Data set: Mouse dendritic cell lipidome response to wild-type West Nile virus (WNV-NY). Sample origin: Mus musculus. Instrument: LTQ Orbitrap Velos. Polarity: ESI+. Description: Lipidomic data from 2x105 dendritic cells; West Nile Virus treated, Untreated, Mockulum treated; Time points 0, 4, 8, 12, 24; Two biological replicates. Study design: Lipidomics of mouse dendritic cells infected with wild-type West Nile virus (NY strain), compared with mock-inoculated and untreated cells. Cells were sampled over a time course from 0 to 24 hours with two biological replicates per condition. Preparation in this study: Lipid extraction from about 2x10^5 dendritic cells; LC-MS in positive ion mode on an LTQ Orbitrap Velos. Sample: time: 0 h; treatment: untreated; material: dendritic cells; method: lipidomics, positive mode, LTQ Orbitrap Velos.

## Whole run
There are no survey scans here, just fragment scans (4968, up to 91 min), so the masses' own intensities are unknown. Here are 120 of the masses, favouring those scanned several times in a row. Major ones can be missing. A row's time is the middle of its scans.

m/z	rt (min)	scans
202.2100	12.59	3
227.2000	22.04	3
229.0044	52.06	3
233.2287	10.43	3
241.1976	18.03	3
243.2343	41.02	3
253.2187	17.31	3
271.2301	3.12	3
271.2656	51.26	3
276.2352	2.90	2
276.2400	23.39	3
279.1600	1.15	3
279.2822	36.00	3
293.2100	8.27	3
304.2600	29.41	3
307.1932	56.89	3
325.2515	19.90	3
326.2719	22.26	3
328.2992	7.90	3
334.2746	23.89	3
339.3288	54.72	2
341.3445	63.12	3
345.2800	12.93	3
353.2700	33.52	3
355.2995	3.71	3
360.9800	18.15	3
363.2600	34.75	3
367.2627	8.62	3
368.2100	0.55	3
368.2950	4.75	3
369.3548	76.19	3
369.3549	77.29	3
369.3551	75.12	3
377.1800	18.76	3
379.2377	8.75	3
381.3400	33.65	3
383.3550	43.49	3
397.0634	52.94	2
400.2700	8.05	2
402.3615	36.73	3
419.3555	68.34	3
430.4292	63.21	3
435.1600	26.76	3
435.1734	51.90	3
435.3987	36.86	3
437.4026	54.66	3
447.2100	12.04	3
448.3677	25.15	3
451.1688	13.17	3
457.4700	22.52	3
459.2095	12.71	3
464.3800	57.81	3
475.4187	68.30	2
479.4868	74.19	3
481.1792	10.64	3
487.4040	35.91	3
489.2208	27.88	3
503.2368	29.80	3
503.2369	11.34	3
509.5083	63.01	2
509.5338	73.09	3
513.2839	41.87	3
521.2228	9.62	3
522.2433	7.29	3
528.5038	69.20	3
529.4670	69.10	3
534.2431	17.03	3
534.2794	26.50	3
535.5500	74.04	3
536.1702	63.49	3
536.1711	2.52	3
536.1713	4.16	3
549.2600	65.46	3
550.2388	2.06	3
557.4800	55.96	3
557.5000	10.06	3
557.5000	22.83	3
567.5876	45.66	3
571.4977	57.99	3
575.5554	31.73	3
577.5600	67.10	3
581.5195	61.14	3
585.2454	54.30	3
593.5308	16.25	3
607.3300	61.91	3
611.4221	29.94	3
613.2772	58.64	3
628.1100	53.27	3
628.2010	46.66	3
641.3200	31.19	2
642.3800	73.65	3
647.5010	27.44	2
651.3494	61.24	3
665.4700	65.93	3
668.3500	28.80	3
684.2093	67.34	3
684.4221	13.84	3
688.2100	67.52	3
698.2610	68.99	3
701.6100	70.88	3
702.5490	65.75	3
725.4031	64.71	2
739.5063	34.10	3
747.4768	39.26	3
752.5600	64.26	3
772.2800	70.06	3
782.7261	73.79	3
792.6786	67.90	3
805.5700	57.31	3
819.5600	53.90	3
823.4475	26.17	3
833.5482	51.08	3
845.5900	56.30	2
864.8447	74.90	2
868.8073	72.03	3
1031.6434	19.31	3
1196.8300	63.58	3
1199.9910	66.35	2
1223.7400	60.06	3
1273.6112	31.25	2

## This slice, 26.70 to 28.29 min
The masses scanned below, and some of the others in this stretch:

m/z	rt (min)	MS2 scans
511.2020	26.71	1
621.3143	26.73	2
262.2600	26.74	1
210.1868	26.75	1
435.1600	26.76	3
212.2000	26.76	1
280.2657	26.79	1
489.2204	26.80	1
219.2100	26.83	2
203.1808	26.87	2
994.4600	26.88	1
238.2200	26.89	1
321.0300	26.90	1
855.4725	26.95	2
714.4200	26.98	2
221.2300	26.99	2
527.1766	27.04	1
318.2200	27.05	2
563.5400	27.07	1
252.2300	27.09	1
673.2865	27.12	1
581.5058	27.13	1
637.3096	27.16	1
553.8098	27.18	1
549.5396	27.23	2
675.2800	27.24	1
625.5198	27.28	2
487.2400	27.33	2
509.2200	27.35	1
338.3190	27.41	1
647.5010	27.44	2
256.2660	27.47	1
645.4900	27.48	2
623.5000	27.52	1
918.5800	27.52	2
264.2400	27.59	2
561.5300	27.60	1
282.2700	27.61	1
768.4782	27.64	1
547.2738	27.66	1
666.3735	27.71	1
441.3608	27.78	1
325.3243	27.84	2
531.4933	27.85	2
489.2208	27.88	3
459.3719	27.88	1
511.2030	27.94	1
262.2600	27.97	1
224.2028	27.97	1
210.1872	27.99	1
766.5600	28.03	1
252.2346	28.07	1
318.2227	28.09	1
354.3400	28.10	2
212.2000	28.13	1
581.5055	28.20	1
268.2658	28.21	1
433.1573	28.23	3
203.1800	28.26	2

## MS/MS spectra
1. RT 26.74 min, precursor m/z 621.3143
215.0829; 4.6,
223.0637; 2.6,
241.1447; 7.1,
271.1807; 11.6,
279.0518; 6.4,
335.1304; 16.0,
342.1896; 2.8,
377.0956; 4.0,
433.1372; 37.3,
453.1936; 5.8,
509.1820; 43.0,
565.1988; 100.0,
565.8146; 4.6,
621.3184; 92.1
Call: The ion is C33H51O7P2+. A better scan would help confirm this.

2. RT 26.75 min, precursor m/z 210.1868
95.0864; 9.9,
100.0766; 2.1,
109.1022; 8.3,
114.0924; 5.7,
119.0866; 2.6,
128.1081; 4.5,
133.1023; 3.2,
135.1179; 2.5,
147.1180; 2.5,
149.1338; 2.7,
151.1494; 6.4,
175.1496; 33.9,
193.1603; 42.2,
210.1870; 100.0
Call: The ion is C13H24NO+.
Fragment ions:
m/z 210.1870 C13H24NO+ precursor
m/z 193.1603 C13H21O+ loss of NH3
m/z 175.1496 C13H19+ loss of H2O + NH3
m/z 151.1494 C11H19+ loss of C2H5NO
m/z 149.1338 C11H17+ loss of C2H7NO
m/z 147.1180 C11H15+
m/z 135.1179 C10H15+ loss of C3H9NO
m/z 133.1023 C10H13+
m/z 128.1081 C7H14NO+ loss of C6H10
m/z 114.0924 C6H12NO+ loss of C7H12
m/z 109.1022 C8H13+ loss of C5H11NO
m/z 100.0766 C5H10NO+ loss of C8H14
m/z 95.0864 C7H11+ loss of C6H13NO

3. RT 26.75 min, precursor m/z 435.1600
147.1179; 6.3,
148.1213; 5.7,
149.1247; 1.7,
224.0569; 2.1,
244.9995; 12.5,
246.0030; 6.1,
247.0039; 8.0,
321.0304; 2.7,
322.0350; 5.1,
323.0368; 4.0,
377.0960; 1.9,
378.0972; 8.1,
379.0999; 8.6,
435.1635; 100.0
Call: Low-mass fragments fit 147.1179 C11H15+.

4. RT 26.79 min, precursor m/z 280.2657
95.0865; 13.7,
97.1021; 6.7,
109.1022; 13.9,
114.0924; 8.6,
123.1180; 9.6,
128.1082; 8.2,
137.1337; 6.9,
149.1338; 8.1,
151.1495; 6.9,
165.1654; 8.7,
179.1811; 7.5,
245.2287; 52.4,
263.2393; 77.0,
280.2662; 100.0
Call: Ion C18H34NO+, likely [M+H]+ of C18H33NO; structure open. Class: Fatty Acyls.
Fragment ions:
m/z 280.2662 C18H34NO+ precursor
m/z 263.2393 C18H31O+ loss of NH3
m/z 245.2287 C18H29+ loss of H2O + NH3
m/z 179.1811 C13H23+ loss of C5H11NO
m/z 165.1654 C12H21+ loss of C6H13NO
m/z 151.1495 C11H19+ loss of C7H15NO
m/z 149.1338 C11H17+ loss of C7H17NO
m/z 137.1337 C10H17+ loss of C8H17NO
m/z 128.1082 C7H14NO+ loss of C11H20
m/z 123.1180 C9H15+ loss of C9H19NO
m/z 114.0924 C6H12NO+ loss of C12H22
m/z 109.1022 C8H13+ loss of C10H21NO
m/z 97.1021 C7H13+ loss of C11H21NO
m/z 95.0865 C7H11+ loss of C11H23NO

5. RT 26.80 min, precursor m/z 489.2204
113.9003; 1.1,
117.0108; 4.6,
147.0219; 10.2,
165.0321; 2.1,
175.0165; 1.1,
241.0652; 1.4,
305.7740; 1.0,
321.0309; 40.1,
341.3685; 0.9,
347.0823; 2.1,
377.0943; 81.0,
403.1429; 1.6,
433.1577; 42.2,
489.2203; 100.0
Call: Formula candidates: C28H35NaO4P+ 0.15. Losses from the precursor: C4H8 to 433.1577.

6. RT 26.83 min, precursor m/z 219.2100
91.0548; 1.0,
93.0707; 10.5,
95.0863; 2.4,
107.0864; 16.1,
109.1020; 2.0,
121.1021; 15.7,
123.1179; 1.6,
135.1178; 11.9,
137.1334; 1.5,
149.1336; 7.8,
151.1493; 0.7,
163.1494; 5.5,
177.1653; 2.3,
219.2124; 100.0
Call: The ion is C16H27+.
Fragment ions:
m/z 219.2124 C16H27+ precursor
m/z 177.1653 C13H21+ loss of C3H6
m/z 163.1494 C12H19+ loss of C4H8
m/z 151.1493 C11H19+ loss of C5H8
m/z 149.1336 C11H17+ loss of C5H10
m/z 137.1334 C10H17+ loss of C6H10
m/z 135.1178 C10H15+ loss of C6H12
m/z 123.1179 C9H15+ loss of C7H12
m/z 121.1021 C9H13+ loss of C7H14
m/z 109.1020 C8H13+ loss of C8H14
m/z 107.0864 C8H11+ loss of C8H16
m/z 95.0863 C7H11+ loss of C9H16
m/z 93.0707 C7H9+ loss of C9H18
m/z 91.0548 C7H7+ loss of C9H20

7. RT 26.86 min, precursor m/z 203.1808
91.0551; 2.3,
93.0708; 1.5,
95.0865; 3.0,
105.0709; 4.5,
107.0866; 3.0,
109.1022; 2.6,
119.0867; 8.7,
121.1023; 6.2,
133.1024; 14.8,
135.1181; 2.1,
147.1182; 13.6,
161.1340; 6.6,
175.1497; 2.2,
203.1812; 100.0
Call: The ion is C15H23+.
Fragment ions:
m/z 203.1812 C15H23+ precursor
m/z 175.1497 C13H19+ loss of C2H4
m/z 161.1340 C12H17+ loss of C3H6
m/z 147.1182 C11H15+ loss of C4H8
m/z 135.1181 C10H15+ loss of C5H8
m/z 133.1024 C10H13+ loss of C5H10
m/z 121.1023 C9H13+ loss of C6H10
m/z 119.0867 C9H11+ loss of C6H12
m/z 109.1022 C8H13+ loss of C7H10
m/z 107.0866 C8H11+ loss of C7H12
m/z 105.0709 C8H9+ loss of C7H14
m/z 95.0865 C7H11+ loss of C8H12
m/z 93.0708 C7H9+ loss of C8H14
m/z 91.0551 C7H7+ loss of C8H16

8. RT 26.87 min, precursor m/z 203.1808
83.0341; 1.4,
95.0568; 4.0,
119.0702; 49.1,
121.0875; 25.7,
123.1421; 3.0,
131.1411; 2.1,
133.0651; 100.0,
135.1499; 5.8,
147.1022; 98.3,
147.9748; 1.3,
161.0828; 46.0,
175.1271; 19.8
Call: The ion is C15H23+. A better scan would help confirm this. Some main peaks are unassigned, so the spectrum may be mixed.

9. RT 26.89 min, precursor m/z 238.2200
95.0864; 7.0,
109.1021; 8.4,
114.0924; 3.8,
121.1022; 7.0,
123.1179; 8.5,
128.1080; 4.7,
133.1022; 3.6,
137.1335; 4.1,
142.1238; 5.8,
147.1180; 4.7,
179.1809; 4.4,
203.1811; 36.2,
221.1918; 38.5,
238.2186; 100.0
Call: The ion is C15H28NO+.
Fragment ions:
m/z 238.2186 C15H28NO+ precursor
m/z 221.1918 C15H25O+ loss of NH3
m/z 203.1811 C15H23+ loss of H2O + NH3
m/z 179.1809 C13H23+ loss of C2H5NO
m/z 142.1238 C8H16NO+ loss of C7H12
m/z 137.1335 C10H17+ loss of C5H11NO
m/z 128.1080 C7H14NO+ loss of C8H14
m/z 123.1179 C9H15+ loss of C6H13NO
m/z 121.1022 C9H13+ loss of C6H15NO
m/z 114.0924 C6H12NO+ loss of C9H16
m/z 109.1021 C8H13+ loss of C7H15NO
m/z 95.0864 C7H11+ loss of C8H17NO

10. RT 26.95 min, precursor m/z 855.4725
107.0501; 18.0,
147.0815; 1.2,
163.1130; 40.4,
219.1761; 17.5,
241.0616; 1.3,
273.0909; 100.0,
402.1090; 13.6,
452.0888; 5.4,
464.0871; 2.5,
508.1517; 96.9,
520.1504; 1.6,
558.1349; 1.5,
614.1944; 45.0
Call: Low-mass fragments fit 163.1130 C11H15O+, 107.0501 C7H7O+.

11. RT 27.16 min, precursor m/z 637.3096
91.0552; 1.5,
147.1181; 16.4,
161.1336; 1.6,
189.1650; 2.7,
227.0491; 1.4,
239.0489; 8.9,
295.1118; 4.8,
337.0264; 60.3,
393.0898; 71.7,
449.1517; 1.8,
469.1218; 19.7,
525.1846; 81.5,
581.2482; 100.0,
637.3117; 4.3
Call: Ion formula probably C33H51O8P2+.
Structure candidates for C33H50O8P2 [M+H]+, most likely first:
CC(C)(C)c1ccc(OP2(=O)OCC3(CO2)COP(=O)(Oc2ccc(C(C)(C)C)cc2C(C)(C)C)OC3)c(C(C)(C)C)c1, p=0.37
something else, p=0.63
Fragment ions:
m/z 637.3117 C33H51O8P2+ precursor
m/z 581.2482 C29H43O8P2+ loss of C4H8
m/z 525.1846 C25H35O8P2+ loss of C8H16
m/z 469.1218 C21H27O8P2+ loss of C12H24
m/z 393.0898 C15H23O8P2+
m/z 337.0264 C11H15O8P2+
m/z 295.1118 C15H20O4P+
m/z 239.0489 C11H12O4P+
m/z 147.1181 C11H15+

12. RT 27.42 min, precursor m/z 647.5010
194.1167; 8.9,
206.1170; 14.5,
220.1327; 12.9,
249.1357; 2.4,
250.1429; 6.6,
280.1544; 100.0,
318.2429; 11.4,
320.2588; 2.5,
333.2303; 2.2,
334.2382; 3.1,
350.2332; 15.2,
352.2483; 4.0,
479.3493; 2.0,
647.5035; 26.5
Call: Ion C36H68N2NaO6+, likely [M+Na]+ of C36H68N2O6; structure open.
Fragment ions:
m/z 647.5035 C36H68N2NaO6+ precursor
m/z 350.2332 C18H33NNaO4+
m/z 318.2429 C18H33NNaO2+
m/z 280.1544 C13H23NNaO4+
m/z 250.1429 C12H21NNaO3+
m/z 220.1327 C11H19NNaO2+
m/z 206.1170 C10H17NNaO2+
m/z 194.1167 C9H17NNaO2+

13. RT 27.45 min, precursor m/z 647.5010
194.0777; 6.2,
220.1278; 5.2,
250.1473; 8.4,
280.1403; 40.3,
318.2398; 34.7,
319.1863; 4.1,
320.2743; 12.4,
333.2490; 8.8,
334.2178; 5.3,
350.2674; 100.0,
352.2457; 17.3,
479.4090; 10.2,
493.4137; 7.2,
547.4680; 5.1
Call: Ion formula probably C36H68N2NaO6+. A better scan would help confirm this.

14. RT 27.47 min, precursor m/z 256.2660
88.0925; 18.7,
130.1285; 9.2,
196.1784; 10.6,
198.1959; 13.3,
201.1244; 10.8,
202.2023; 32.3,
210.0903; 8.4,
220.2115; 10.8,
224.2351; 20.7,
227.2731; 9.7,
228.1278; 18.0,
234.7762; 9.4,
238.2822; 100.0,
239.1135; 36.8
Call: Ion formula probably C16H34NO+. Some main peaks are unassigned, so the spectrum may be mixed.

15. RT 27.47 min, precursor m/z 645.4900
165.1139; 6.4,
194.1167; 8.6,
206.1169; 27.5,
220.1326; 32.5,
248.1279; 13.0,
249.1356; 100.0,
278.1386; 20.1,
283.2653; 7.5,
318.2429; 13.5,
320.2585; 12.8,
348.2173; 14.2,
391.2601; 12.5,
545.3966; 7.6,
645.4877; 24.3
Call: Ion C36H66N2NaO6+, likely [M+Na]+ of C36H66N2O6; structure open.
Fragment ions:
m/z 645.4877 C36H66N2NaO6+ precursor
m/z 545.3966 C30H54N2NaO5+ loss of C6H12O
m/z 391.2601 C20H36N2NaO4+
m/z 348.2173 C18H31NNaO4+
m/z 320.2585 C18H35NNaO2+
m/z 318.2429 C18H33NNaO2+
m/z 283.2653 C18H35O2+
m/z 278.1386 C13H21NNaO4+
m/z 249.1356 C11H21O6+
m/z 248.1279 C12H19NNaO3+
m/z 220.1326 C11H19NNaO2+
m/z 206.1169 C10H17NNaO2+
m/z 194.1167 C9H17NNaO2+
m/z 165.1139 C7H17O4+

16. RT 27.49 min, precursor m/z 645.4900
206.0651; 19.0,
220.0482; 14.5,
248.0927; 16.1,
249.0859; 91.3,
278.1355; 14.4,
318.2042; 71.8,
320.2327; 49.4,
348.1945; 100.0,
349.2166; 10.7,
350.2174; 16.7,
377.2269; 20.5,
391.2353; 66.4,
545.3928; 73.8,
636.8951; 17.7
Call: Ion C36H66N2NaO6+, likely [M+Na]+ of C36H66N2O6; structure open. A better scan would help confirm this.
Fragment ions:
m/z 391.2353 C20H34NNaO5+•
m/z 348.1945 C18H29NaO5+•
m/z 249.0859 C10H14N2NaO4+
m/z 220.0482 C8H9N2NaO4+•
m/z 206.0651 C5H13NNaO6+

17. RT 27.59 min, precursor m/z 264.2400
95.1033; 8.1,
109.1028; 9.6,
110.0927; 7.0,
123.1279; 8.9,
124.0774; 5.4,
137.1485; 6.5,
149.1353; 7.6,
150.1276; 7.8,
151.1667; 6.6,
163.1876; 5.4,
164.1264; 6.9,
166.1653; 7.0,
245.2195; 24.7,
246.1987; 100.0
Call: No confident match or formula.

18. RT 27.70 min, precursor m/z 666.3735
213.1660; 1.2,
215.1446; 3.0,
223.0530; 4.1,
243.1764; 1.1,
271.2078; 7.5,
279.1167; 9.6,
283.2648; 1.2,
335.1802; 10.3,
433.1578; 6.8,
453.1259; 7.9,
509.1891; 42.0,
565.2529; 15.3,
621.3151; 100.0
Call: Formula candidates: C29H57NNaO14+ 0.21. Losses from the precursor: C2H7N to 621.3151.

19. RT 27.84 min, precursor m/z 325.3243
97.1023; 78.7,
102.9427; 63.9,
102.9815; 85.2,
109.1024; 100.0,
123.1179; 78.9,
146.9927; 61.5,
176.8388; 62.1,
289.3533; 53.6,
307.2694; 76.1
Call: Ion formula probably C20H41N2O+.

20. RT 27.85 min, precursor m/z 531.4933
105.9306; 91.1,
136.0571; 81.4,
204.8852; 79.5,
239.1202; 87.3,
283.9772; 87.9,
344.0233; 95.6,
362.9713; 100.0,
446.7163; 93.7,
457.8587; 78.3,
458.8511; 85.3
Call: Ion formula probably C34H63N2O2+. A better scan would help confirm this.

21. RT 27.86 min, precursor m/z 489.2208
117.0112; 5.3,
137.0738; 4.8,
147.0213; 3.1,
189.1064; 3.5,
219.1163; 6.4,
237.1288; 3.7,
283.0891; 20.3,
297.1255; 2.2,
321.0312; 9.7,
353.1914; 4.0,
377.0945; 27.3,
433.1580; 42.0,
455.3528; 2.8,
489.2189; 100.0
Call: Losses from the precursor: C4H8 to 433.1580.

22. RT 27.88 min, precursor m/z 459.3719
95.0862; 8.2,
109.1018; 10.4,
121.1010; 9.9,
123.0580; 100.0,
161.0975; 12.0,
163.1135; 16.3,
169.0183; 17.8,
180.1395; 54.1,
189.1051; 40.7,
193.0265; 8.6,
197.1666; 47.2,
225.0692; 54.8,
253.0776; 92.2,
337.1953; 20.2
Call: Low-mass fragments fit 163.1135 C11H15O+, 109.1018 C8H13+, 95.0862 C7H11+.

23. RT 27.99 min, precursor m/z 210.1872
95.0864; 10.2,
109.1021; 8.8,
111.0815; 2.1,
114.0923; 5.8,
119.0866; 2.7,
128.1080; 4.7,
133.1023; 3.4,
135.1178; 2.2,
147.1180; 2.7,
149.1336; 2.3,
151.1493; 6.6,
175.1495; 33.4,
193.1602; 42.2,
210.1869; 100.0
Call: The ion is C13H24NO+.
Fragment ions:
m/z 210.1869 C13H24NO+ precursor
m/z 193.1602 C13H21O+ loss of NH3
m/z 175.1495 C13H19+ loss of H2O + NH3
m/z 151.1493 C11H19+ loss of C2H5NO
m/z 149.1336 C11H17+ loss of C2H7NO
m/z 147.1180 C11H15+
m/z 135.1178 C10H15+ loss of C3H9NO
m/z 133.1023 C10H13+
m/z 128.1080 C7H14NO+ loss of C6H10
m/z 114.0923 C6H12NO+ loss of C7H12
m/z 111.0815 C7H11O+ loss of C6H13N
m/z 109.1021 C8H13+ loss of C5H11NO
m/z 95.0864 C7H11+ loss of C6H13NO

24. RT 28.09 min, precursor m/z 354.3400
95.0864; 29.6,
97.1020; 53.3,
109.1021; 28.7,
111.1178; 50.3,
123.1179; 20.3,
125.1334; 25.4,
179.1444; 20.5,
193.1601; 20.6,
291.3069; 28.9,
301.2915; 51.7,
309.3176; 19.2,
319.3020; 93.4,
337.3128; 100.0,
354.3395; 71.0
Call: The ion is C22H44NO2+.
Fragment ions:
m/z 354.3395 C22H44NO2+ precursor
m/z 337.3128 C22H41O2+ loss of NH3
m/z 319.3020 C22H39O+ loss of H2O + NH3
m/z 309.3176 C21H41O+ loss of CH3NO
m/z 301.2915 C22H37+ loss of 2 H2O + NH3
m/z 291.3069 C21H39+ loss of CH5NO2
m/z 193.1601 C13H21O+
m/z 179.1444 C12H19O+
m/z 125.1334 C9H17+
m/z 123.1179 C9H15+
m/z 111.1178 C8H15+
m/z 109.1021 C8H13+
m/z 97.1020 C7H13+
m/z 95.0864 C7H11+

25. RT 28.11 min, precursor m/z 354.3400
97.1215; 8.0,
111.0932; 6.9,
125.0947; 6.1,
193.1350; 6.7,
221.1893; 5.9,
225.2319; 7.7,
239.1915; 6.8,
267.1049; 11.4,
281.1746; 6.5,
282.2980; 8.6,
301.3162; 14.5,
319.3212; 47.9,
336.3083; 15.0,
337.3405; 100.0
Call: The ion is C22H44NO2+. A better scan would help confirm this. Some main peaks are unassigned, so the spectrum may be mixed.

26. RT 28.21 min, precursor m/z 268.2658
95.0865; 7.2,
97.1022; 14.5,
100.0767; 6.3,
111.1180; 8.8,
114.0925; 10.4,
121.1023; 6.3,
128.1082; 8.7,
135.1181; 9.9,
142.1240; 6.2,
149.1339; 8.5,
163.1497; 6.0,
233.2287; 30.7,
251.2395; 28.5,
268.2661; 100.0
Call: Likely the lipid FA 17:1 amide (C17H33NO, [M+H]+).
Fragment ions:
m/z 268.2661 C17H34NO+ precursor
m/z 251.2395 C17H31O+ loss of NH3
m/z 233.2287 C17H29+ loss of H2O + NH3
m/z 142.1240 C8H16NO+ loss of C9H18
m/z 135.1181 C10H15+
m/z 128.1082 C7H14NO+ loss of C10H20
m/z 121.1023 C9H13+
m/z 114.0925 C6H12NO+ loss of C11H22
m/z 111.1180 C8H15+ loss of C9H19NO
m/z 100.0767 C5H10NO+ loss of C12H24
m/z 97.1022 C7H13+ loss of C10H21NO
m/z 95.0865 C7H11+ loss of C10H23NO

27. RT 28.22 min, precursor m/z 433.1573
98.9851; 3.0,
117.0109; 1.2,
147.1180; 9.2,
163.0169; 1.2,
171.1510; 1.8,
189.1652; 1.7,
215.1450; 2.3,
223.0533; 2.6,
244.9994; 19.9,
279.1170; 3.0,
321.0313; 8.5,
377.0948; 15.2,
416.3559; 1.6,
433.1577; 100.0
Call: Losses from the precursor: C4H8 to 377.0948. Low-mass fragments fit 171.1510 C9H19N2O+, 147.1180 C11H15+.

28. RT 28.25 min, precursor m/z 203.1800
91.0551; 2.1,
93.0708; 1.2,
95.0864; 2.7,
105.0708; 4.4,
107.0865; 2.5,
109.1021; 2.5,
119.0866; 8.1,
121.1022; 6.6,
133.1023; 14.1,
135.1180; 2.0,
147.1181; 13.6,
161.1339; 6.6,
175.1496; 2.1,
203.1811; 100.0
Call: The ion is C15H23+.
Fragment ions:
m/z 203.1811 C15H23+ precursor
m/z 175.1496 C13H19+ loss of C2H4
m/z 161.1339 C12H17+ loss of C3H6
m/z 147.1181 C11H15+ loss of C4H8
m/z 135.1180 C10H15+ loss of C5H8
m/z 133.1023 C10H13+ loss of C5H10
m/z 121.1022 C9H13+ loss of C6H10
m/z 119.0866 C9H11+ loss of C6H12
m/z 109.1021 C8H13+ loss of C7H10
m/z 107.0865 C8H11+ loss of C7H12
m/z 105.0708 C8H9+ loss of C7H14
m/z 95.0864 C7H11+ loss of C8H12
m/z 93.0708 C7H9+ loss of C8H14
m/z 91.0551 C7H7+ loss of C8H16

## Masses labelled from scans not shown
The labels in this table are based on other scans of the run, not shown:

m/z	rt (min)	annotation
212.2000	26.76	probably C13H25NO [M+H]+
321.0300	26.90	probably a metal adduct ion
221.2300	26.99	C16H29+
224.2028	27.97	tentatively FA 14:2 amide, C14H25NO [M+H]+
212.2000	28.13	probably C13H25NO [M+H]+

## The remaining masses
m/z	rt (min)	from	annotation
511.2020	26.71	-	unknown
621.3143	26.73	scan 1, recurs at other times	probably C33H51O7P2+ (perhaps background, or a peak's tail)
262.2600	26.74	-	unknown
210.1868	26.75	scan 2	C13H24NO+
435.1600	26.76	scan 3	unknown
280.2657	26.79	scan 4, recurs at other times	probably C18H33NO [M+H]+ (perhaps background, or a peak's tail)
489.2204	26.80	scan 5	unknown
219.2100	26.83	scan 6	C16H27+
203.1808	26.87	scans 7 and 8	C15H23+
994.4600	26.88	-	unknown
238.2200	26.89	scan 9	C15H28NO+
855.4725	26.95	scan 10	unknown
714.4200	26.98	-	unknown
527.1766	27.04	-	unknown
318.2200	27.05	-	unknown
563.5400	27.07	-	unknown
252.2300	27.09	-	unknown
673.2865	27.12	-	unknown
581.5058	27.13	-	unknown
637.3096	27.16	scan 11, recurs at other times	tentatively C33H51O8P2+ (perhaps background, or a peak's tail)
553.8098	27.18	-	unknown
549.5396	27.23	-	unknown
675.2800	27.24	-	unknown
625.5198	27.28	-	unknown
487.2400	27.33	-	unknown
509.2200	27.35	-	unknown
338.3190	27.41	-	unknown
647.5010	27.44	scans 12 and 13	probably C36H68N2O6 [M+Na]+
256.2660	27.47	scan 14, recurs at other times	tentatively C16H34NO+ (the spectrum may be mixed) (perhaps background, or a peak's tail)
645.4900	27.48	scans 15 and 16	probably C36H66N2O6 [M+Na]+
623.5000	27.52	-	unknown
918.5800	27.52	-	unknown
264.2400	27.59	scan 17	unknown
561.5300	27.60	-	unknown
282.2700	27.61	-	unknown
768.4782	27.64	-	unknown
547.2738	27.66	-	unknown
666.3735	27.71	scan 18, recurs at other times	unknown (perhaps background, or a peak's tail)
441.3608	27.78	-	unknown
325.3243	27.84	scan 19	tentatively C20H41N2O+
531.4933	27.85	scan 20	tentatively C34H63N2O2+
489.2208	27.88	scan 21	unknown
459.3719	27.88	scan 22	unknown
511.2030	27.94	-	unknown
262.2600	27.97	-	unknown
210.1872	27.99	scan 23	C13H24NO+
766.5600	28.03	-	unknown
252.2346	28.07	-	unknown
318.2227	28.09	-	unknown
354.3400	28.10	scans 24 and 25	C22H44NO2+
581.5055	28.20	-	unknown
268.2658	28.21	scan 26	likely FA 17:1 amide, C17H33NO [M+H]+, usually a lab contaminant
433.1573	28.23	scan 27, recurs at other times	unknown (perhaps background, or a peak's tail)
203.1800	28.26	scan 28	C15H23+